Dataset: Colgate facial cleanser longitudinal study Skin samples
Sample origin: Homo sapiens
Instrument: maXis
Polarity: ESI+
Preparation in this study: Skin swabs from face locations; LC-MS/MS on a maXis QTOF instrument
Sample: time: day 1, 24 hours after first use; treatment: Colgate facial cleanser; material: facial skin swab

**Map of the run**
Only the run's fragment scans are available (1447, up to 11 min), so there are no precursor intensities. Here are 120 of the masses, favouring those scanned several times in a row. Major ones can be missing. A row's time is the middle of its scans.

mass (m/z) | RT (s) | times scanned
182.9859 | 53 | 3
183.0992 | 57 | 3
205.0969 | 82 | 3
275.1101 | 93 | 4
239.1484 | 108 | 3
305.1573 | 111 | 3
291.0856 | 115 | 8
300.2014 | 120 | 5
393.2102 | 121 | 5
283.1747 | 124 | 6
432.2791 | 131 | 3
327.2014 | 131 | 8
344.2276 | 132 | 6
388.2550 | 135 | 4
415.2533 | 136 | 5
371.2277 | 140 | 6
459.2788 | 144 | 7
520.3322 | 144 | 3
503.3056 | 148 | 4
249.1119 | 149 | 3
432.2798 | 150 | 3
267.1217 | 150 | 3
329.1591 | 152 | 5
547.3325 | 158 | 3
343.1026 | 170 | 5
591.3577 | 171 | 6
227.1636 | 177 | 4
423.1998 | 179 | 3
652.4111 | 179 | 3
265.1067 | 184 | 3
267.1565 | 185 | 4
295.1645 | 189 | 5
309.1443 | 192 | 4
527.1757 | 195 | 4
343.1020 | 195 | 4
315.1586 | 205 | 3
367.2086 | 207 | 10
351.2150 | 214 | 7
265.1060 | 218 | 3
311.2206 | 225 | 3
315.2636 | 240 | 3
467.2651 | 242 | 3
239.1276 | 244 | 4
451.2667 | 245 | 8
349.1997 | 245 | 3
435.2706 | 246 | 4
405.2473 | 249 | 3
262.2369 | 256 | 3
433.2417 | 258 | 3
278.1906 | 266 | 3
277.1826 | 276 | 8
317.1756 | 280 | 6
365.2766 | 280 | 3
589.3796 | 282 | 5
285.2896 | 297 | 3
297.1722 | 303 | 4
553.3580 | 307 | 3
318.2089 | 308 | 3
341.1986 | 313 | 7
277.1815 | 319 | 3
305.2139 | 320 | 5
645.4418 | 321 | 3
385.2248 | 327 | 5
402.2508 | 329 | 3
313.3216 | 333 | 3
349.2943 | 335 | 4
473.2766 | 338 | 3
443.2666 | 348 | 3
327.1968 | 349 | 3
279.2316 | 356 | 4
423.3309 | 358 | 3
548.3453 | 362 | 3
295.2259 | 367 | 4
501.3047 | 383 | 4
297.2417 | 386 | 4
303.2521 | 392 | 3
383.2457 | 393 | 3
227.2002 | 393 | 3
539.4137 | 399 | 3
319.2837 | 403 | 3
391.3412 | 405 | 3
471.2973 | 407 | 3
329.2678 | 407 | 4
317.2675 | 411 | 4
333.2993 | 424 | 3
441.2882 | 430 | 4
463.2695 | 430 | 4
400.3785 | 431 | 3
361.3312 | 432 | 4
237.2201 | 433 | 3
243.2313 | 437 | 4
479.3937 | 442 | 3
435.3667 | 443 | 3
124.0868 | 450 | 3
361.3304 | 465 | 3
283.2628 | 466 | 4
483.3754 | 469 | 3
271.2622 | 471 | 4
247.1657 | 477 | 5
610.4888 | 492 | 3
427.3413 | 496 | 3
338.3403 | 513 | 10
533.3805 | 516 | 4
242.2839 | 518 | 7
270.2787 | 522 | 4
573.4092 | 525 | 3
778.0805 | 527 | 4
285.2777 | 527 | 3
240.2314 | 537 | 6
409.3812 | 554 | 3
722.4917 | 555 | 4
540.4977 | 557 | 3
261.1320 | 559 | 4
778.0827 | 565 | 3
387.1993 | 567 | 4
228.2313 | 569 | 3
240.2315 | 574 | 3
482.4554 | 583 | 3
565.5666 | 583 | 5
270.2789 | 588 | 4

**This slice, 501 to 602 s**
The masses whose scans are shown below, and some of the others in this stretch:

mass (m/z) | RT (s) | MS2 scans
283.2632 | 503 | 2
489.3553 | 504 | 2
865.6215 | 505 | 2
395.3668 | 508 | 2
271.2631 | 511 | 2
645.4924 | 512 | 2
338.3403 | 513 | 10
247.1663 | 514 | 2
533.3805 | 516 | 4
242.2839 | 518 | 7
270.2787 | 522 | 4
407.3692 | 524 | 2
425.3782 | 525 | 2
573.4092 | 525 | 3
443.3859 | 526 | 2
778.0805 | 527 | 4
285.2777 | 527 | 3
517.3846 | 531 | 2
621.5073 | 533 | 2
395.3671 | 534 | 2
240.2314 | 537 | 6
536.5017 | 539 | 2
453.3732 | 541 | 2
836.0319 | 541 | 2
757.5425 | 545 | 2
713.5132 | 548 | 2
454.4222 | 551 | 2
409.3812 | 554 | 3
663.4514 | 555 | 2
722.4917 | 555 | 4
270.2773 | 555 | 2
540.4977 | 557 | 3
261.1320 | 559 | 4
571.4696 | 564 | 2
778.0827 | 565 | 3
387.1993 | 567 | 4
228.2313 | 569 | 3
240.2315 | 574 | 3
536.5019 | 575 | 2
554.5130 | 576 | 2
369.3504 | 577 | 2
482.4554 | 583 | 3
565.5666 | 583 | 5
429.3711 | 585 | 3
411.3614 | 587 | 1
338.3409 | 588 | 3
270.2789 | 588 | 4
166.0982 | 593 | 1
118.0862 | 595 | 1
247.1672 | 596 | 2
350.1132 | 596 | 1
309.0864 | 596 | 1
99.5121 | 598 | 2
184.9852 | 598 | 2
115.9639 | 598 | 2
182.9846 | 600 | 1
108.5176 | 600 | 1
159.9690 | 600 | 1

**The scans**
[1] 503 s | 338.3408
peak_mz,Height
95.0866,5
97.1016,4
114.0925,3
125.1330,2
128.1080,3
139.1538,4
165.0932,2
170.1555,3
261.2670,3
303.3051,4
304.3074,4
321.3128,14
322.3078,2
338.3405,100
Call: A weak lead: FA 22:1 amide, C22H43NO, [M+H]+.

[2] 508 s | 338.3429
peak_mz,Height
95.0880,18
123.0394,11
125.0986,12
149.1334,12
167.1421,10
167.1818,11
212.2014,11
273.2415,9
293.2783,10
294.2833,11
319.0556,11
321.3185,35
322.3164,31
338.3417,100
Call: The ion is C22H44NO+. A better scan would help confirm this.

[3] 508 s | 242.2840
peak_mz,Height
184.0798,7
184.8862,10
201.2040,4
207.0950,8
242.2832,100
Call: The ion is C16H36N+.

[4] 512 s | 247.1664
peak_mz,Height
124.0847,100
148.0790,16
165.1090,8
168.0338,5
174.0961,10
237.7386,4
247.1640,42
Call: The ion is C12H19N6+. A better scan would help confirm this. Some main peaks are unassigned, so the spectrum may be mixed.

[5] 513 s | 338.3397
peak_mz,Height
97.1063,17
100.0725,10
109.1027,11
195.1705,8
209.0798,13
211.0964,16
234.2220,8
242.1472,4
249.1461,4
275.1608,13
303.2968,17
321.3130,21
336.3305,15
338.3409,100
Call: The ion is C22H44NO+. A better scan would help confirm this.

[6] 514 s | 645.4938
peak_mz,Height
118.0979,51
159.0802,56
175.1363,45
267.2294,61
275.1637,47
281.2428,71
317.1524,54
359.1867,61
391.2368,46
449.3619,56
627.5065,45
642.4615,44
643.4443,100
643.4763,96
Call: Ion formula probably C34H70NaO9+. This ion alone may not settle the call.

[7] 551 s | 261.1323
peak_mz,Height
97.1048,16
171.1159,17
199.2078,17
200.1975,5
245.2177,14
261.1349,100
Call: Ion formula probably C12H21O6+. A better scan would help confirm this.

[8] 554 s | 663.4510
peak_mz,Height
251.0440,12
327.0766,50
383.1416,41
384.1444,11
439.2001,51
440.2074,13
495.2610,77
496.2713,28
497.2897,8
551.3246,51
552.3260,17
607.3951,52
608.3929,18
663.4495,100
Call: The ion is C42H64O4P+. Confidence 0.95. Class: Organic phosphoric acids and derivatives.
Fragment ions: m/z 327.0766 C18H16O4P+; m/z 383.1416 C22H24O4P+; m/z 439.2001 C26H32O4P+; m/z 495.2610 C30H40O4P+; m/z 551.3246 C34H48O4P+; m/z 607.3951 C38H56O4P+ (loss of C4H8); m/z 663.4495 C42H64O4P+ precursor

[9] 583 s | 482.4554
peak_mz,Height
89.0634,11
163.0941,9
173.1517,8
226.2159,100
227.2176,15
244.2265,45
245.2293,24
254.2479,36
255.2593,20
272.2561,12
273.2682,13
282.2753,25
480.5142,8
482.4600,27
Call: C30H60NO3+; most likely C30H59NO3 as [M+H]+. No structure assigned. Confidence 0.89. Class: Fatty Acyls. A better scan would help confirm this.
Fragment ions: m/z 226.2159 C14H28NO+; m/z 244.2265 C14H30NO2+; m/z 254.2479 C16H32NO+; m/z 272.2561 C16H34NO2+; m/z 482.4600 C30H60NO3+ precursor

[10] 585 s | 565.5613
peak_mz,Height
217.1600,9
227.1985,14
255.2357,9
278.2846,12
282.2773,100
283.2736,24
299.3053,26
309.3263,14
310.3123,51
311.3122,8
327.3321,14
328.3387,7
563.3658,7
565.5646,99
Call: [M+H]+ of C36H72N2O2; a weak lead is N-[2-(hexadecanoylamino)ethyl]octadecanamide, CCCCCCCCCCCCCCCCCC(=O)NCCNC(=O)CCCCCCCCCCCCCCC or something close to it. A better scan would help confirm this. Confidence 0.65.
Fragment ions: m/z 217.1600 C15H21O+; m/z 227.1985 C14H27O2+; m/z 278.2846 C19H36N+; m/z 282.2773 C18H36NO+; m/z 283.2736 C17H35N2O+; m/z 299.3053 C18H39N2O+; m/z 309.3263 C20H41N2+; m/z 310.3123 C20H40NO+; m/z 565.5646 C36H73N2O2+ precursor

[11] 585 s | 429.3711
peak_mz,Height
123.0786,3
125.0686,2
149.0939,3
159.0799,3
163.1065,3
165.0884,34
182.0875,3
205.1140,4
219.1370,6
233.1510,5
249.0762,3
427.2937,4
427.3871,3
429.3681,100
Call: Ion formula probably C29H49O2+.

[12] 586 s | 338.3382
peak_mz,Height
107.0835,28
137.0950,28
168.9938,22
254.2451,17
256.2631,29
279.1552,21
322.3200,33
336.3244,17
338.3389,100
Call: Ion formula probably C22H44NO+. A better scan would help confirm this.

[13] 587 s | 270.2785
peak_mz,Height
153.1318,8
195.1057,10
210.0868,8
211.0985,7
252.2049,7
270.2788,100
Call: Ion formula probably C17H36NO+.

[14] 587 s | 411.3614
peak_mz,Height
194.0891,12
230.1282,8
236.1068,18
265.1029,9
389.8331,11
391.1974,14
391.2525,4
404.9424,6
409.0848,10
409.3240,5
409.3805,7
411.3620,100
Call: Ion formula probably C29H47O+. A better scan would help confirm this.

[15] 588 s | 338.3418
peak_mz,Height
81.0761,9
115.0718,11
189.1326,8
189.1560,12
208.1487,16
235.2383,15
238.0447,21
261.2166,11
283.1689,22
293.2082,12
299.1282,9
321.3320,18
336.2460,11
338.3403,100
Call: Ion formula probably C22H44NO+. A better scan would help confirm this.

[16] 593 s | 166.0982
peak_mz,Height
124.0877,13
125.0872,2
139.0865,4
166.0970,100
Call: C8H12N3O+; most likely C8H11N3O as [M+H]+. No structure assigned. Confidence 0.95.
Fragment ions: m/z 124.0877 C6H10N3+ (loss of C2H2O); m/z 139.0865 C7H11N2O+ (loss of HCN); m/z 166.0970 C8H12N3O+ precursor
Chance of each structure for C8H11N3O [M+H]+: N-(4,6-dimethylpyrimidin-2-yl)acetamide, CC(=O)Nc1nc(C)cc(C)n1: 12%; not listed: 88%

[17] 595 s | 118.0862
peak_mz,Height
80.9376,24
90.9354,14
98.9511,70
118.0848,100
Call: Ion formula probably C5H12NO2+.

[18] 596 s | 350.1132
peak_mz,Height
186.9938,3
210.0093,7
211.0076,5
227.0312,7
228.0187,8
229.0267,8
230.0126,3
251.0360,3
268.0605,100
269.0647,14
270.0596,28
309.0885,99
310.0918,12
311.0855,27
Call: Not annotated.

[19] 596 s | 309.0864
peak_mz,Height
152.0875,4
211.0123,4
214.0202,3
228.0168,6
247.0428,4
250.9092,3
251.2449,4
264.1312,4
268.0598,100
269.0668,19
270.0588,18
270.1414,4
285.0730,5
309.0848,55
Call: Ion formula probably C17H13N2O4+. Confidence 0.52.
Fragment ions: m/z 268.0598 C15H10NO4+ (loss of C2H3N); m/z 309.0848 C17H13N2O4+ precursor

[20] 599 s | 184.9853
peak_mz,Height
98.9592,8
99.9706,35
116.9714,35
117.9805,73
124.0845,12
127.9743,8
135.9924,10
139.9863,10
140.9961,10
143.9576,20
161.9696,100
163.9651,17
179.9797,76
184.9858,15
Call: Reads as inorganic or metal-containing ion. Confidence 0.80.

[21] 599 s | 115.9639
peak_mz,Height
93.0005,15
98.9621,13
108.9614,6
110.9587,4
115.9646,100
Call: Reads as inorganic or metal-containing ion. A better scan would help confirm this. Confidence 0.78.

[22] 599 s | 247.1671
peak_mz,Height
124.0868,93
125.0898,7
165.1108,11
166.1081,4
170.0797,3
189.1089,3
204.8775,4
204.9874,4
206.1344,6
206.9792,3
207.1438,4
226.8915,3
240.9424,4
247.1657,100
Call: The ion is C12H19N6+. A better scan would help confirm this. Confidence 0.94.
Fragment ions: m/z 124.0868 C6H10N3+; m/z 166.1081 C7H12N5+ (loss of C5H7N); m/z 247.1657 C12H19N6+ precursor

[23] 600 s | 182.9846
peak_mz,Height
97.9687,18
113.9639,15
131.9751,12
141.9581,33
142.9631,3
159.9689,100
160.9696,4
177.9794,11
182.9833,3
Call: Reads as inorganic or metal-containing ion. Confidence 0.80.

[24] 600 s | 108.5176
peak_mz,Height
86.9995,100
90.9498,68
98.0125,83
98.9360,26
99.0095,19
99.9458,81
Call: Reads as inorganic or metal-containing ion. A better scan would help confirm this. Confidence 0.73.

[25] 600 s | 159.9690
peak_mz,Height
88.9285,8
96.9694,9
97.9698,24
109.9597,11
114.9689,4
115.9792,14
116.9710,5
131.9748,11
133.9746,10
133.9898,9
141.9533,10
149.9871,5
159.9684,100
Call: Ion formula probably C4H2NO4S+. A better scan would help confirm this.

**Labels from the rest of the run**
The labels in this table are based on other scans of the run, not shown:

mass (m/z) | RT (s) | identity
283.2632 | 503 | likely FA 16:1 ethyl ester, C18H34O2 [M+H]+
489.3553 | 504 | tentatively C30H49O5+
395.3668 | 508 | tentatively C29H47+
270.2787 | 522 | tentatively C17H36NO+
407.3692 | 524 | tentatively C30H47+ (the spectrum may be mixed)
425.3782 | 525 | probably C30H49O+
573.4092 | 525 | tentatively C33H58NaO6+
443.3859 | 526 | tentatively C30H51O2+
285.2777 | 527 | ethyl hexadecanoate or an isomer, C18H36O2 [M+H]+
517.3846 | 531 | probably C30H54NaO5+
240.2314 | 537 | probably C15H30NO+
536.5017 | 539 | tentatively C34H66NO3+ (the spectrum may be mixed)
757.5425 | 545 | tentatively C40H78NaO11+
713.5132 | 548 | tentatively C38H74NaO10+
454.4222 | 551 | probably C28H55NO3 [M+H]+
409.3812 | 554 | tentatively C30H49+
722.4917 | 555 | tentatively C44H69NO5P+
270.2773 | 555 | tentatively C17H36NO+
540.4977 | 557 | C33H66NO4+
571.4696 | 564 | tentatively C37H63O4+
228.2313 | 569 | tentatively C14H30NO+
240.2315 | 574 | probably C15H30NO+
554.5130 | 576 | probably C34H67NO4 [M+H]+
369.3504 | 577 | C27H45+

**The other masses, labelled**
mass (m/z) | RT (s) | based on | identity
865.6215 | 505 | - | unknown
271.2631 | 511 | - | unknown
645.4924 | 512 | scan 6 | tentatively C34H70NaO9+, in a PEG-type series, so probably a contaminant
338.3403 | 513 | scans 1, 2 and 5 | tentatively FA 22:1 amide, C22H43NO [M+H]+, usually a lab contaminant
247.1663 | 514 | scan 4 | probably C12H19N6+ (the spectrum may be mixed)
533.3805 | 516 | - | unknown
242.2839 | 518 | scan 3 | probably C16H36N+
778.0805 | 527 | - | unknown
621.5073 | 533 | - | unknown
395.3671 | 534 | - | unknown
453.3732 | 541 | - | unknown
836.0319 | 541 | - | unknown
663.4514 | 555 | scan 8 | C42H64O4P+
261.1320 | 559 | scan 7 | tentatively C12H21O6+
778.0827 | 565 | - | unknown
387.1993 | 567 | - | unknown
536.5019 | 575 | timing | probably [M+H-H2O]+ of the molecule that gives 554.5130 (C34H67NO4)
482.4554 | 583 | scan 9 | probably C30H59NO3 [M+H]+
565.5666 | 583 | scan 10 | tentatively N-[2-(hexadecanoylamino)ethyl]octadecanamide or an isomer, C36H72N2O2 [M+H]+, usually a lab contaminant
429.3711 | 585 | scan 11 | tentatively C29H49O2+
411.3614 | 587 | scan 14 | tentatively C29H47O+
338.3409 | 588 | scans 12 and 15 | tentatively C22H44NO+
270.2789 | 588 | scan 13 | tentatively C17H36NO+
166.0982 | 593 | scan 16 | probably C8H11N3O [M+H]+
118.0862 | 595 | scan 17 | tentatively C5H12NO2+
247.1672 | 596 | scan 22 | probably C12H19N6+
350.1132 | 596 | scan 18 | unknown
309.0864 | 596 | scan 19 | tentatively C17H13N2O4+
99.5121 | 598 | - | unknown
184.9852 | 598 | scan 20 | probably an inorganic or metal-containing ion
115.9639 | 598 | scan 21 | probably an inorganic or metal-containing ion
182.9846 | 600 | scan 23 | probably an inorganic or metal-containing ion
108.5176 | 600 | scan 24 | probably an inorganic or metal-containing ion
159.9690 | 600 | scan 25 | tentatively C4H2NO4S+

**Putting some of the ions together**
- At 576 s, 2 masses probably come from one molecule, C34H67NO4: 554.5130 [M+H]+ and 536.5019 [M+H-H2O]+.